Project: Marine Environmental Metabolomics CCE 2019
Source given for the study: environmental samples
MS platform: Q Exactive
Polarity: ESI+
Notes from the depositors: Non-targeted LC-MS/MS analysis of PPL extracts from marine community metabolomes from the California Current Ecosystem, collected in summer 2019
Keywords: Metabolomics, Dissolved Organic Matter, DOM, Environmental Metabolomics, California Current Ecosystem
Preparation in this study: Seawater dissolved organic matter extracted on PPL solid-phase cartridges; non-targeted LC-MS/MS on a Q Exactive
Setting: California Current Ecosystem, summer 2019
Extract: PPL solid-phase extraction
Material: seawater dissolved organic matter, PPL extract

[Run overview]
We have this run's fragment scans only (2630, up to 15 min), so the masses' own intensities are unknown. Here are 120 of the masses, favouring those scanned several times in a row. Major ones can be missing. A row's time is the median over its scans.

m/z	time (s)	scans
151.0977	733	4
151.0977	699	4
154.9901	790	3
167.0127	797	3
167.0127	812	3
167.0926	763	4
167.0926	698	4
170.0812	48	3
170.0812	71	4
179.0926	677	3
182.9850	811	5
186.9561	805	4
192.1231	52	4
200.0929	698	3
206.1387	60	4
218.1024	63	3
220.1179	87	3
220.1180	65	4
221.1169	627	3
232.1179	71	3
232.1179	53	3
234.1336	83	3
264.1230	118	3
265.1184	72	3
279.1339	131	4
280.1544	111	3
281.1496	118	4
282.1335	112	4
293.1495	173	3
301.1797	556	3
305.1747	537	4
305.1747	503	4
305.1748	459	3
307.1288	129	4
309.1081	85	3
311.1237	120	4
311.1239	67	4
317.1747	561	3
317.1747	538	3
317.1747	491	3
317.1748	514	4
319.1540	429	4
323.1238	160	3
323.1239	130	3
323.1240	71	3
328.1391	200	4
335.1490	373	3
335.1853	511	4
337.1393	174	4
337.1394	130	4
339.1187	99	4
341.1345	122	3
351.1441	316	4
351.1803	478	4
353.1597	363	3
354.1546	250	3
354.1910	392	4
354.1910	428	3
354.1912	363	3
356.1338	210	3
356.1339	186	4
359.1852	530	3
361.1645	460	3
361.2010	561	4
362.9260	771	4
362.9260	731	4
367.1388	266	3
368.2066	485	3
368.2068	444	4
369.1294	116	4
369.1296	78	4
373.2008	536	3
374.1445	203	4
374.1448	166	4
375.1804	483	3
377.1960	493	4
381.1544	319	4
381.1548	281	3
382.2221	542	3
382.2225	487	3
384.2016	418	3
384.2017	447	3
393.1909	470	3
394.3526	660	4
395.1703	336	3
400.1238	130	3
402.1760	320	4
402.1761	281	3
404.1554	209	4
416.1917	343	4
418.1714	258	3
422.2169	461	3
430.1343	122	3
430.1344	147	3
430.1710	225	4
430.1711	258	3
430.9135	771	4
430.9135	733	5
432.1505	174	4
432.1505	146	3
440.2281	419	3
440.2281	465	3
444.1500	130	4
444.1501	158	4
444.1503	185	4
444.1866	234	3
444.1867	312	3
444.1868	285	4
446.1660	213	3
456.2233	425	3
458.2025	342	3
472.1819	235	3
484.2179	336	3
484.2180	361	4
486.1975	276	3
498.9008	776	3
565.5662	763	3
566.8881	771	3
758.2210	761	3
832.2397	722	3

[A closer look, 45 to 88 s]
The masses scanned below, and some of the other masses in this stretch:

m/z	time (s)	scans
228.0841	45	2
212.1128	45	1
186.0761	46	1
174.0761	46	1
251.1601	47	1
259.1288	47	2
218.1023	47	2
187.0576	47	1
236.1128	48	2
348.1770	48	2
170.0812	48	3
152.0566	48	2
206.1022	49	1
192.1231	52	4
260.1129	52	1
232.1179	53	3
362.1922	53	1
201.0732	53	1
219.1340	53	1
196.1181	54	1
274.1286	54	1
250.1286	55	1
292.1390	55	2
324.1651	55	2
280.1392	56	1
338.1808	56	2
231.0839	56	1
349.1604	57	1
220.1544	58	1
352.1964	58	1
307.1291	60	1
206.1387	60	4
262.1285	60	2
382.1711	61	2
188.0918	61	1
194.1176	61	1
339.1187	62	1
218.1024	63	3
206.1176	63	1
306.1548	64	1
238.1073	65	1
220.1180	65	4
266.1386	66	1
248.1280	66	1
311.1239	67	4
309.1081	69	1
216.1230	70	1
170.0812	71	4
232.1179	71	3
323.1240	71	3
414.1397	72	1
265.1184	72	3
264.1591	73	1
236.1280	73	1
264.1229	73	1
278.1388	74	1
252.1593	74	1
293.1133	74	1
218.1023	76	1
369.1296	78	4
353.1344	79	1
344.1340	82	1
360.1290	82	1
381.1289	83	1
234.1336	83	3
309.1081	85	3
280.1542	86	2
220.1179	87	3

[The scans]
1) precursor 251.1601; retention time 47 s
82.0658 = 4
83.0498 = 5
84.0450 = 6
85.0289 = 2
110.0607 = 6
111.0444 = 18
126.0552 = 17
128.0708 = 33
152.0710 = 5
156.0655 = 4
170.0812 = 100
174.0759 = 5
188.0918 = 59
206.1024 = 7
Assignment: Likely formula C10H19NO5 ([M+NH4]+, ion C10H23N2O5+). Estimated probability 0.80.
Assigned peaks:
82.0658 C5H8N+
83.0498 C5H7O+
84.0450 C4H6NO+
110.0607 C6H8NO+
111.0444 C6H7O2+
126.0552 C6H8NO2+
128.0708 C6H10NO2+
152.0710 C8H10NO2+
170.0812 C8H12NO3+
174.0759 C7H12NO4+
188.0918 C8H14NO4+
206.1024 C8H16NO5+

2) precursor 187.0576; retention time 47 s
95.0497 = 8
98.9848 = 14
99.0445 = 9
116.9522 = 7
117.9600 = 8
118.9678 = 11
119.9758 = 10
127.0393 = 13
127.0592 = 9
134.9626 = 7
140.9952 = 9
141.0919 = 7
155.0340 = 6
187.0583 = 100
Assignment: Likely formula C6H12O5 ([M+Na]+, ion C6H12NaO5+).

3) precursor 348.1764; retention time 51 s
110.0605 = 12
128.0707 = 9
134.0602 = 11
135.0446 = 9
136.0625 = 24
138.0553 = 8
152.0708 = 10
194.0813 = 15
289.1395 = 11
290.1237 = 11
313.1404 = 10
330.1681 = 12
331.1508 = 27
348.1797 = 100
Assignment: Ion formula probably C14H26N3O7+. Estimated probability 0.52.
Assigned peaks:
110.0605 C6H8NO+
128.0707 C6H10NO2+
134.0602 C8H8NO+
135.0446 C8H7O2+
138.0553 C7H8NO2+
152.0708 C8H10NO2+
289.1395 C12H21N2O6+
290.1237 C12H20NO7+
313.1404 C14H21N2O6+
330.1681 C14H24N3O6+
331.1508 C14H23N2O7+
348.1797 precursor

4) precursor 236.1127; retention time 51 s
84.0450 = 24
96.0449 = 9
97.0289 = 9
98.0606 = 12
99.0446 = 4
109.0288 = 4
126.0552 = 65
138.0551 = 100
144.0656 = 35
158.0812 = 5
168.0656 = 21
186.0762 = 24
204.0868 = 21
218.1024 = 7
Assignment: Likely Methyl 2-acetamido-2-deoxy-glucopyranoside, COC1OC(CO)C(O)C(O)C1NC(C)=O or a close isomer (C9H17NO6, [M+H]+). Estimated probability 0.78. Likely class: Organooxygen compounds.
Assigned peaks:
84.0450 C4H6NO+
96.0449 C5H6NO+
97.0289 C5H5O2+
98.0606 C5H8NO+
126.0552 C6H8NO2+
138.0551 C7H8NO2+
144.0656 C6H10NO3+
158.0812 C7H12NO3+
168.0656 C8H10NO3+
186.0762 C8H12NO4+
204.0868 C8H14NO5+
218.1024 C9H16NO5+

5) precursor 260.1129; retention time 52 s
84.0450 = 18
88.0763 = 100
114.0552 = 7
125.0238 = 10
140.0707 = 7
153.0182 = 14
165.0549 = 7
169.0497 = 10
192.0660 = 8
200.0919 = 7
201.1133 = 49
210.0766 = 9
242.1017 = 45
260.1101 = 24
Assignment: Ion formula probably C11H18NO6+. Estimated probability 0.75.
Assigned peaks:
84.0450 C4H6NO+
88.0763 C4H10NO+
114.0552 C5H8NO2+
125.0238 C6H5O3+
140.0707 C7H10NO2+
165.0549 C9H9O3+
169.0497 C8H9O4+
192.0660 C10H10NO3+
200.0919 C9H14NO4+
201.1133 C10H17O4+
210.0766 C10H12NO4+

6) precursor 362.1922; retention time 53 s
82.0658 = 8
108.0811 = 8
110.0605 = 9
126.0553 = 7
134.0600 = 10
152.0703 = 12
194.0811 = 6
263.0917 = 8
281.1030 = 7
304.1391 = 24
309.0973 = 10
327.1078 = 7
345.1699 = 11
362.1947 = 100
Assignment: Ion formula probably C15H28N3O7+. This scan alone may not settle the call. Estimated probability 0.82.
Assigned peaks:
82.0658 C5H8N+
108.0811 C7H10N+
110.0605 C6H8NO+
126.0553 C6H8NO2+
134.0600 C8H8NO+
152.0703 C8H10NO2+
194.0811 C10H12NO3+
304.1391 C13H22NO7+
362.1947 precursor

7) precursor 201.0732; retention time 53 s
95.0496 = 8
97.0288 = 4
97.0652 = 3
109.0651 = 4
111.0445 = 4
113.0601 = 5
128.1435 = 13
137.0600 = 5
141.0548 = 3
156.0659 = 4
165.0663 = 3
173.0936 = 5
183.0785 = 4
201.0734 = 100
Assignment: Ion formula probably C7H14NaO5+. This scan alone may not settle the call.

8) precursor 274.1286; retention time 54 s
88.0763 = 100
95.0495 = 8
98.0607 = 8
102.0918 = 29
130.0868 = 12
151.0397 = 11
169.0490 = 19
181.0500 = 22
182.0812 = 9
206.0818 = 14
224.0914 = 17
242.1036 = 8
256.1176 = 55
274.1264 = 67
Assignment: Small ions: 130.0868 C6H12NO2+, 102.0918 C5H12NO+, 98.0607 C5H8NO+, 95.0495 C6H7O+, 88.0763 C4H10NO+.

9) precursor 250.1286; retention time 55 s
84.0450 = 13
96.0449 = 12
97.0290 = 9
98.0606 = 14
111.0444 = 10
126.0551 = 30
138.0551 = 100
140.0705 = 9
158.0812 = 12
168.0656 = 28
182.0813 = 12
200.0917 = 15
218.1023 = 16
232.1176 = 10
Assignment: [M+H]+ of C10H19NO6; a weak lead is COC1OC(CO)C(OC)C(O)C1NC(C)=O or something close to it. Estimated probability 0.50.
Assigned peaks:
84.0450 C4H6NO+
96.0449 C5H6NO+
97.0290 C5H5O2+
98.0606 C5H8NO+
111.0444 C6H7O2+
126.0551 C6H8NO2+
138.0551 C7H8NO2+
140.0705 C7H10NO2+
158.0812 C7H12NO3+
168.0656 C8H10NO3+
182.0813 C9H12NO3+
200.0917 C9H14NO4+
218.1023 C9H16NO5+

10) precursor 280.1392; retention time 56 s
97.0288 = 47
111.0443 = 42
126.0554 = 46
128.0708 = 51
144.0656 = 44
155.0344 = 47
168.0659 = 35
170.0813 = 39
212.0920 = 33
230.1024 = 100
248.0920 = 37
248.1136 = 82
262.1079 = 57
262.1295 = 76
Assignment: Likely formula C11H21NO7 ([M+H]+, ion C11H22NO7+). Estimated probability 0.84.
Assigned peaks:
97.0288 C5H5O2+
111.0443 C6H7O2+
126.0554 C6H8NO2+
128.0708 C6H10NO2+
144.0656 C6H10NO3+
168.0659 C8H10NO3+
170.0813 C8H12NO3+
212.0920 C10H14NO4+
230.1024 C10H16NO5+
248.1136 C10H18NO6+
262.1295 C11H20NO6+

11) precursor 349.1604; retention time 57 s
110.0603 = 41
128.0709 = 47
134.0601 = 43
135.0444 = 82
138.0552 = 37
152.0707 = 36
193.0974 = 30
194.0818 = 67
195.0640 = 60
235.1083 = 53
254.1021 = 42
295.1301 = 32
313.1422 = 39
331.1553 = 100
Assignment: Likely formula C14H24N2O8 ([M+H]+, ion C14H25N2O8+). Estimated probability 0.90.
Assigned peaks:
110.0603 C6H8NO+
128.0709 C6H10NO2+
134.0601 C8H8NO+
135.0444 C8H7O2+
138.0552 C7H8NO2+
152.0707 C8H10NO2+
235.1083 C12H15N2O3+
254.1021 C12H16NO5+
295.1301 C14H19N2O5+

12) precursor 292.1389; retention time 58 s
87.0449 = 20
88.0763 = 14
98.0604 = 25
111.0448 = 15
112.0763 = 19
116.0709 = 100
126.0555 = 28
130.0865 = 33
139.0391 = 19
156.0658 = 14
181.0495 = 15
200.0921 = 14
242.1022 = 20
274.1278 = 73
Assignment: Ion formula C12H22NO7+; adduct and structure open. Estimated probability 0.99.
Assigned peaks:
87.0449 C4H7O2+
88.0763 C4H10NO+
98.0604 C5H8NO+
111.0448 C6H7O2+
112.0763 C6H10NO+
116.0709 C5H10NO2+
126.0555 C6H8NO2+
130.0865 C6H12NO2+
139.0391 C7H7O3+
156.0658 C7H10NO3+
181.0495 C9H9O4+
200.0921 C9H14NO4+
242.1022 C11H16NO5+

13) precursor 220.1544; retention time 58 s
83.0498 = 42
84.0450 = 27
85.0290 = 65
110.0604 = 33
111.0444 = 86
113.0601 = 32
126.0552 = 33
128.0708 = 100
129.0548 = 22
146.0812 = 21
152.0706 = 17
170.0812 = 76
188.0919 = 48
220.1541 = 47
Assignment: Likely formula C10H21NO4 ([M+H]+, ion C10H22NO4+). Estimated probability 0.79.
Assigned peaks:
83.0498 C5H7O+
84.0450 C4H6NO+
85.0290 C4H5O2+
110.0604 C6H8NO+
111.0444 C6H7O2+
113.0601 C6H9O2+
146.0812 C6H12NO3+
220.1541 precursor

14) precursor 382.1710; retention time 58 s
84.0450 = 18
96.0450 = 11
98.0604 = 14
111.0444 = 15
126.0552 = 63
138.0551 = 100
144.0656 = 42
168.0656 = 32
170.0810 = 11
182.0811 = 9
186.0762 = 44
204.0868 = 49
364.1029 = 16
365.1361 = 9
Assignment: Likely formula C15H27NO10 ([M+H]+, ion C15H28NO10+). Estimated probability 0.98.
Assigned peaks:
84.0450 C4H6NO+
96.0450 C5H6NO+
98.0604 C5H8NO+
111.0444 C6H7O2+
126.0552 C6H8NO2+
138.0551 C7H8NO2+
144.0656 C6H10NO3+
168.0656 C8H10NO3+
170.0810 C8H12NO3+
182.0811 C9H12NO3+
186.0762 C8H12NO4+
204.0868 C8H14NO5+

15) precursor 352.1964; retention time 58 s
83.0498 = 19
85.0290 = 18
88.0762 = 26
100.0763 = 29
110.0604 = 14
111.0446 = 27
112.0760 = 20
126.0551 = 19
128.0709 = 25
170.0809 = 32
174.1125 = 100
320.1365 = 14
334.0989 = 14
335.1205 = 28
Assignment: Likely formula C15H29NO8 ([M+H]+, ion C15H30NO8+). Estimated probability 0.94.
Assigned peaks:
83.0498 C5H7O+
85.0290 C4H5O2+
88.0762 C4H10NO+
100.0763 C5H10NO+
110.0604 C6H8NO+
111.0446 C6H7O2+
112.0760 C6H10NO+
126.0551 C6H8NO2+
128.0709 C6H10NO2+
170.0809 C8H12NO3+
174.1125 C8H16NO3+

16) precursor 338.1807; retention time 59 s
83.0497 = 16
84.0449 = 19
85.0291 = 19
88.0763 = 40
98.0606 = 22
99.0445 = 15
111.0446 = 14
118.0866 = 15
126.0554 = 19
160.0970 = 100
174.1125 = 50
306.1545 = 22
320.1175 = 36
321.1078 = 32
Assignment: Likely formula C14H27NO8 ([M+H]+, ion C14H28NO8+). Estimated probability 0.97. Likely class: Organooxygen compounds.
Assigned peaks:
83.0497 C5H7O+
84.0449 C4H6NO+
85.0291 C4H5O2+
88.0763 C4H10NO+
98.0606 C5H8NO+
99.0445 C5H7O2+
111.0446 C6H7O2+
118.0866 C5H12NO2+
126.0554 C6H8NO2+
160.0970 C7H14NO3+
174.1125 C8H16NO3+
306.1545 C13H24NO7+

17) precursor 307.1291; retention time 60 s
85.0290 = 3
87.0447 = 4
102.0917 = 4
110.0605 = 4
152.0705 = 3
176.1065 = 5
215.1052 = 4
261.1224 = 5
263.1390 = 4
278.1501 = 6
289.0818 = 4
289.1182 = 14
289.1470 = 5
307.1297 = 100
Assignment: Ion formula probably C15H19N2O5+. Estimated probability 0.72.
Assigned peaks:
85.0290 C4H5O2+
87.0447 C4H7O2+
102.0917 C5H12NO+
110.0605 C6H8NO+
152.0705 C8H10NO2+
263.1390 C14H19N2O3+
289.1182 C15H17N2O4+
307.1297 precursor

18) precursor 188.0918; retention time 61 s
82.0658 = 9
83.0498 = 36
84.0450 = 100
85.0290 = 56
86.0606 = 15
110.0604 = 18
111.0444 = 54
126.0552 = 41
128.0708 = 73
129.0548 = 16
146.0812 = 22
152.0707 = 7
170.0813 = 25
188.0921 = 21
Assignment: Ion formula C8H14NO4+; adduct and structure open. May be an in-source fragment. Estimated probability 1.00.
Assigned peaks:
82.0658 C5H8N+
83.0498 C5H7O+
84.0450 C4H6NO+
85.0290 C4H5O2+
86.0606 C4H8NO+
110.0604 C6H8NO+
111.0444 C6H7O2+
126.0552 C6H8NO2+
128.0708 C6H10NO2+
129.0548 C6H9O3+
146.0812 C6H12NO3+
152.0707 C8H10NO2+
170.0813 C8H12NO3+
188.0921 precursor

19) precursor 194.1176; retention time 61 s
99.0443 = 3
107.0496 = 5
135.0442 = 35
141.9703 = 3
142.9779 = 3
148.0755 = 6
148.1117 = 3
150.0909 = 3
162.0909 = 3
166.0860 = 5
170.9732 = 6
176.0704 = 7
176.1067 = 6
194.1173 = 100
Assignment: Likely formula C11H15NO2 ([M+H]+, ion C11H16NO2+). Estimated probability 0.81.
Assigned peaks:
99.0443 C5H7O2+
107.0496 C7H7O+
135.0442 C8H7O2+
148.0755 C9H10NO+
148.1117 C10H14N+
150.0909 C9H12NO+
166.0860 C9H12NO2+
176.1067 C11H14NO+
194.1173 precursor

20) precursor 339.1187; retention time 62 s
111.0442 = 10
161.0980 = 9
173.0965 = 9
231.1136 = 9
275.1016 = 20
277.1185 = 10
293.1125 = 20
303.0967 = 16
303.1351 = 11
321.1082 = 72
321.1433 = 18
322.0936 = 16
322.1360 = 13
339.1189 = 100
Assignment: Ion formula C15H19N2O7+; adduct and structure open. Estimated probability 0.95.
Assigned peaks:
111.0442 C6H7O2+
231.1136 C13H15N2O2+
275.1016 C11H17NO7+•
277.1185 C14H17N2O4+
321.1082 C15H17N2O6+
322.0936 C15H16NO7+
339.1189 precursor

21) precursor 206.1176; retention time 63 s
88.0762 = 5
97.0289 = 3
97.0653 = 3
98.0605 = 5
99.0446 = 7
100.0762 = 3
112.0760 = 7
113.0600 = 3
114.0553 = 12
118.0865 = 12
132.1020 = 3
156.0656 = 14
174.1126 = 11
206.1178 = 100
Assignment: Ion formula probably C12H16NO2+. Estimated probability 0.81.
Assigned peaks:
88.0762 C4H10NO+
97.0289 C5H5O2+
97.0653 C6H9O+
98.0605 C5H8NO+
99.0446 C5H7O2+
100.0762 C5H10NO+
112.0760 C6H10NO+
113.0600 C6H9O2+
114.0553 C5H8NO2+
118.0865 C5H12NO2+
206.1178 precursor

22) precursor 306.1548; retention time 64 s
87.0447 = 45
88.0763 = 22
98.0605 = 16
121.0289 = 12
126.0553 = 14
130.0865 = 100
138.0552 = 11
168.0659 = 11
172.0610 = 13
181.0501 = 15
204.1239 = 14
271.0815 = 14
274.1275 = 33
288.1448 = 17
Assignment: Ion formula C13H24NO7+; adduct and structure open. Estimated probability 0.99.
Assigned peaks:
87.0447 C4H7O2+
88.0763 C4H10NO+
98.0605 C5H8NO+
121.0289 C7H5O2+
126.0553 C6H8NO2+
130.0865 C6H12NO2+
138.0552 C7H8NO2+
168.0659 C8H10NO3+
172.0610 C7H10NO4+
204.1239 C9H18NO4+
288.1448 C13H22NO6+

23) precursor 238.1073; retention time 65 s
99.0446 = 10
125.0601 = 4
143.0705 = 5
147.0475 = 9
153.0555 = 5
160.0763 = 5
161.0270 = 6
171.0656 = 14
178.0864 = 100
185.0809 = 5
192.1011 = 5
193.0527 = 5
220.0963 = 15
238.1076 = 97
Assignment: Ion formula C12H16NO4+; adduct and structure open. Estimated probability 1.00.
Assigned peaks:
99.0446 C5H7O2+
125.0601 C7H9O2+
143.0705 C7H11O3+
153.0555 C8H9O3+
160.0763 C10H10NO+
171.0656 C8H11O4+
178.0864 C10H12NO2+
185.0809 C9H13O4+
238.1076 precursor

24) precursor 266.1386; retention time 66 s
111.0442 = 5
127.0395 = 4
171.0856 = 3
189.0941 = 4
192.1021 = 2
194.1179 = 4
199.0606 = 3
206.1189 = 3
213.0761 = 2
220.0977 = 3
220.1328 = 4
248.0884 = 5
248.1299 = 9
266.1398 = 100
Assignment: Ion formula C14H20NO4+; adduct and structure open. Estimated probability 1.00.
Assigned peaks:
111.0442 C6H7O2+
127.0395 C6H7O3+
192.1021 C11H14NO2+
194.1179 C11H16NO2+
206.1189 C12H16NO2+
220.0977 C12H14NO3+
248.1299 C14H18NO3+
266.1398 precursor

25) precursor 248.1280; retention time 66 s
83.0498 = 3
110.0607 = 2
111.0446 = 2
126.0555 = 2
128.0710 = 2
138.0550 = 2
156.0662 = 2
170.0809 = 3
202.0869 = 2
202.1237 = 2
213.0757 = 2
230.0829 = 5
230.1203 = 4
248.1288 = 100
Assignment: Ion formula C14H18NO3+; adduct and structure open. Estimated probability 0.99.
Assigned peaks:
83.0498 C5H7O+
110.0607 C6H8NO+
111.0446 C6H7O2+
126.0555 C6H8NO2+
128.0710 C6H10NO2+
138.0550 C7H8NO2+
156.0662 C7H10NO3+
170.0809 C8H12NO3+
202.0869 C12H12NO2+
202.1237 C13H16NO+
248.1288 precursor

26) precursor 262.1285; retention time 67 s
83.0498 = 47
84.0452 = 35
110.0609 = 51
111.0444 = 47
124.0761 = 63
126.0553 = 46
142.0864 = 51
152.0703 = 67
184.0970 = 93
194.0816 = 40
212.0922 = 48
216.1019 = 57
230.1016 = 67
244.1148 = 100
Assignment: Elutes with scan 10, and together they fit one molecule, C11H21NO7, as [M+H]+ there and [M+H-H2O]+ here. The ion is then C11H20NO6+.
Assigned peaks:
83.0498 C5H7O+
84.0452 C4H6NO+
110.0609 C6H8NO+
111.0444 C6H7O2+
124.0761 C7H10NO+
126.0553 C6H8NO2+
142.0864 C7H12NO2+
152.0703 C8H10NO2+
184.0970 C9H14NO3+
194.0816 C10H12NO3+
212.0922 C10H14NO4+

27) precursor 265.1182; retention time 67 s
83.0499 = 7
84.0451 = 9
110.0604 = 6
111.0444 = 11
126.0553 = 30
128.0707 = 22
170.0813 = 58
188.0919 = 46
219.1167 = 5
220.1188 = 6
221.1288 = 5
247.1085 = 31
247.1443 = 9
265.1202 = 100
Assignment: Ion formula C13H17N2O4+; adduct and structure open. Estimated probability 0.99.
Assigned peaks:
83.0499 C5H7O+
84.0451 C4H6NO+
110.0604 C6H8NO+
111.0444 C6H7O2+
126.0553 C6H8NO2+
128.0707 C6H10NO2+
170.0813 C8H12NO3+
188.0919 C8H14NO4+
221.1288 C12H17N2O2+
247.1085 C13H15N2O3+
265.1202 precursor

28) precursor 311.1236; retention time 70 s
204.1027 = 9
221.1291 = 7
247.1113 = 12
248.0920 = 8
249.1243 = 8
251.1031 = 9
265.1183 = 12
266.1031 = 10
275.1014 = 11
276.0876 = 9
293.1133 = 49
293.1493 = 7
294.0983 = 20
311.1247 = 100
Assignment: Likely formula C14H18N2O6 ([M+H]+, ion C14H19N2O6+). Estimated probability 0.85.
Assigned peaks:
204.1027 C12H14NO2+
221.1291 C12H17N2O2+
248.0920 C13H14NO4+
249.1243 C13H17N2O3+
251.1031 C12H15N2O4+
265.1183 C13H17N2O4+
266.1031 C13H16NO5+
276.0876 C14H14NO5+
293.1133 C14H17N2O5+
294.0983 C14H16NO6+
311.1247 precursor

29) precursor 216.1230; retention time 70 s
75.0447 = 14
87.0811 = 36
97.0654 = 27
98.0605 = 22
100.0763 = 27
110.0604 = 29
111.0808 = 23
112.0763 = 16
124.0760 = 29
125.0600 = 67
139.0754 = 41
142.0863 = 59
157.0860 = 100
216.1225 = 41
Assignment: Ion formula C10H18NO4+; adduct and structure open. Estimated probability 1.00.
Assigned peaks:
75.0447 C3H7O2+
87.0811 C5H11O+
97.0654 C6H9O+
98.0605 C5H8NO+
100.0763 C5H10NO+
110.0604 C6H8NO+
111.0808 C7H11O+
112.0763 C6H10NO+
124.0760 C7H10NO+
125.0600 C7H9O2+
139.0754 C8H11O2+
142.0863 C7H12NO2+
216.1225 precursor

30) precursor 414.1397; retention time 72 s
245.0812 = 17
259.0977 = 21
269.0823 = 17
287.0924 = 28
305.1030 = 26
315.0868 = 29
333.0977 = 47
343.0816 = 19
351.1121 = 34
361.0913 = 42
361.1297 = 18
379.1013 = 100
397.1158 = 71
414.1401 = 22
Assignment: Likely formula C18H20O10 ([M+NH4]+, ion C18H24NO10+). Estimated probability 0.85.
Assigned peaks:
245.0812 C14H13O4+
259.0977 C15H15O4+
269.0823 C16H13O4+
287.0924 C16H15O5+
305.1030 C16H17O6+
315.0868 C17H15O6+
333.0977 C17H17O7+
343.0816 C18H15O7+
397.1158 C18H21O10+
414.1401 precursor

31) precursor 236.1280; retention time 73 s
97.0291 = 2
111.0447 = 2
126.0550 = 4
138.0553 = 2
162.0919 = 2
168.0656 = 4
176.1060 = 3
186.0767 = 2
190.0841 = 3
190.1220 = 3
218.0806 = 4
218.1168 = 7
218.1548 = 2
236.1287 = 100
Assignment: Ion formula C13H18NO3+; adduct and structure open. Estimated probability 1.00.
Assigned peaks:
97.0291 C5H5O2+
111.0447 C6H7O2+
126.0550 C6H8NO2+
138.0553 C7H8NO2+
162.0919 C10H12NO+
168.0656 C8H10NO3+
236.1287 precursor

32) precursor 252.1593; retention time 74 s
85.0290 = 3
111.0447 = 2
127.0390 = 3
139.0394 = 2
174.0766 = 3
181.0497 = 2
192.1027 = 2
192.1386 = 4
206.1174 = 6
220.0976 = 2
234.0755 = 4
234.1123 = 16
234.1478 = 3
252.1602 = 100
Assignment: Ion formula probably C14H22NO3+.

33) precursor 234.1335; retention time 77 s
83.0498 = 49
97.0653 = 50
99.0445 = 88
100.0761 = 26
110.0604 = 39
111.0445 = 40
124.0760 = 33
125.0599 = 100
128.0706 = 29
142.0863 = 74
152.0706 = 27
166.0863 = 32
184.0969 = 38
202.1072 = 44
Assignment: [M+H]+ of C10H19NO5; a weak lead is N-(4-hydroxy-2,5-dimethoxy-6-methyloxan-3-yl)acetamide, COC1OC(C)C(OC)C(O)C1NC(C)=O or something close to it. Estimated probability 0.51.
Assigned peaks:
83.0498 C5H7O+
97.0653 C6H9O+
99.0445 C5H7O2+
100.0761 C5H10NO+
110.0604 C6H8NO+
111.0445 C6H7O2+
124.0760 C7H10NO+
125.0599 C7H9O2+
128.0706 C6H10NO2+
142.0863 C7H12NO2+
152.0706 C8H10NO2+
166.0863 C9H12NO2+
184.0969 C9H14NO3+
202.1072 C9H16NO4+

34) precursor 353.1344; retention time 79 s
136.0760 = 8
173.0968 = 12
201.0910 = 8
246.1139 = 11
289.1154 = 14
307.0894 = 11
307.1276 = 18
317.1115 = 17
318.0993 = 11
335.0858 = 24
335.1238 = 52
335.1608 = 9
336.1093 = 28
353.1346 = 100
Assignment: Ion formula probably C16H21N2O7+. Estimated probability 0.60.
Assigned peaks:
136.0760 C8H10NO+
201.0910 C13H13O2+
246.1139 C14H16NO3+
289.1154 C12H19NO7+•
318.0993 C16H16NO6+
335.1238 C16H19N2O6+
336.1093 C16H18NO7+
353.1346 precursor

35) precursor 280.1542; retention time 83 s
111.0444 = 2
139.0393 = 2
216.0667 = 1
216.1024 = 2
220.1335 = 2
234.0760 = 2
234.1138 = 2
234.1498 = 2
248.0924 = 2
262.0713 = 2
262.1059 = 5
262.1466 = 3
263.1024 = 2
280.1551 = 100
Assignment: Ion formula probably C15H22NO4+. Estimated probability 0.90.
Assigned peaks:
111.0444 C6H7O2+
139.0393 C7H7O3+
216.1024 C13H14NO2+
220.1335 C13H18NO2+
234.1138 C13H16NO3+
234.1498 C14H20NO2+
280.1551 precursor

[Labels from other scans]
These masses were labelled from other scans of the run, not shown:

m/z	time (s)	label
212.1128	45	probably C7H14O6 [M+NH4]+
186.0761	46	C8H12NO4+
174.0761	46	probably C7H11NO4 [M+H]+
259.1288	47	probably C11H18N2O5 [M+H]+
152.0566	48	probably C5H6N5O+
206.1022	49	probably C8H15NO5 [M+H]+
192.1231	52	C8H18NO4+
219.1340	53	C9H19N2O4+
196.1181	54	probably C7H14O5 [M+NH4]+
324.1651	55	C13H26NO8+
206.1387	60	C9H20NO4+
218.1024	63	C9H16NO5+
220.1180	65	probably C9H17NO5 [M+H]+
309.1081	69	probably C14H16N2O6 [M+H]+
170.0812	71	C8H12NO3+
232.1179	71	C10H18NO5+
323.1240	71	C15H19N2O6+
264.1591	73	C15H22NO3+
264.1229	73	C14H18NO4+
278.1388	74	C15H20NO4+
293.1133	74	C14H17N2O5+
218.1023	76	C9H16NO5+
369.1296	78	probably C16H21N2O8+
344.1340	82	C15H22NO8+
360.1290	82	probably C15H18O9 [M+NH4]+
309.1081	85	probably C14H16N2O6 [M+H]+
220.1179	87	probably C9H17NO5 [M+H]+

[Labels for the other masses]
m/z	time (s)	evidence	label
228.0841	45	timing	probably [M+Na]+ of the molecule that gives 206.1022 (C8H15NO5)
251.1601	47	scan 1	probably C10H19NO5 [M+NH4]+
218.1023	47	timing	probably [M+H-H2O]+ of the molecule that gives 236.1128 (likely Methyl 2-acetamido-2-deoxy-glucopyranoside or an isomer)
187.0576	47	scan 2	probably C6H12O5 [M+Na]+
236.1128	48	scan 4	likely Methyl 2-acetamido-2-deoxy-glucopyranoside or an isomer, C9H17NO6 [M+H]+
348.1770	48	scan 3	tentatively C14H26N3O7+
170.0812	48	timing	probably [M+H-2H2O]+ of the molecule that gives 206.1022 (C8H15NO5)
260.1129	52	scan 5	tentatively C11H18NO6+
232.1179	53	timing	probably [M+H-H2O]+ of the molecule that gives 250.1286 (tentatively COC1OC(CO)C(OC)C(O)C1NC(C)=O or an isomer)
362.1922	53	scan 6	tentatively C15H28N3O7+
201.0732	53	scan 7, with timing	probably [M+Na]+ of the molecule that gives 196.1181 (C7H14O5)
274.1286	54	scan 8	unknown
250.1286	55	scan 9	tentatively COC1OC(CO)C(OC)C(O)C1NC(C)=O or an isomer, C10H19NO6 [M+H]+
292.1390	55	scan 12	C12H22NO7+
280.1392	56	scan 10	probably C11H21NO7 [M+H]+
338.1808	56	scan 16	probably C14H27NO8 [M+H]+
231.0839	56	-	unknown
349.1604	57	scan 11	probably C14H24N2O8 [M+H]+
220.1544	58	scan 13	probably C10H21NO4 [M+H]+
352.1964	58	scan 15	probably C15H29NO8 [M+H]+
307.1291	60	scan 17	tentatively C15H19N2O5+
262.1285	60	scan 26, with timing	probably [M+H-H2O]+ of the molecule that gives 280.1392 (C11H21NO7)
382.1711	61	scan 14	probably C15H27NO10 [M+H]+
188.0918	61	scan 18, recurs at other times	C8H14NO4+ (perhaps background, or a peak's tail)
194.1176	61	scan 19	probably C11H15NO2 [M+H]+
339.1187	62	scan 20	C15H19N2O7+
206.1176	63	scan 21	tentatively C12H16NO2+
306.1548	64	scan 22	C13H24NO7+
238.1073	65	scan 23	C12H16NO4+
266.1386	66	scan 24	C14H20NO4+
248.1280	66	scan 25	C14H18NO3+
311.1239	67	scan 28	probably C14H18N2O6 [M+H]+
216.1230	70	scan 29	C10H18NO4+
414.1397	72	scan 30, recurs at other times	probably C18H20O10 [M+NH4]+ (perhaps background, or a peak's tail)
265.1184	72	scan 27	C13H17N2O4+
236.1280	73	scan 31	C13H18NO3+
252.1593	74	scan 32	tentatively C14H22NO3+
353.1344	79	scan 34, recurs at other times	tentatively C16H21N2O7+ (perhaps background, or a peak's tail)
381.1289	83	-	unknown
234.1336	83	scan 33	tentatively N-(4-hydroxy-2,5-dimethoxy-6-methyloxan-3-yl)acetamide or an isomer, C10H19NO5 [M+H]+
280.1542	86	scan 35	tentatively C15H22NO4+

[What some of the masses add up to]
- At 48 s, 2 masses probably come from one molecule, likely Methyl 2-acetamido-2-deoxy-glucopyranoside or an isomer (C9H17NO6): 236.1128 [M+H]+ and 218.1023 [M+H-H2O]+.
- At 49 s, 3 masses probably come from one molecule, C8H15NO5: 206.1022 [M+H]+, 228.0841 [M+Na]+ and 170.0812 [M+H-2H2O]+.
- At 54 s, 2 masses probably come from one molecule, C7H14O5: 196.1181 [M+NH4]+ and 201.0732 [M+Na]+.
- At 55 s, 2 masses probably come from one molecule, tentatively COC1OC(CO)C(OC)C(O)C1NC(C)=O or an isomer (C10H19NO6): 250.1286 [M+H]+ and 232.1179 [M+H-H2O]+.
- At 56 s, 2 masses probably come from one molecule, C11H21NO7: 280.1392 [M+H]+ and 262.1285 [M+H-H2O]+.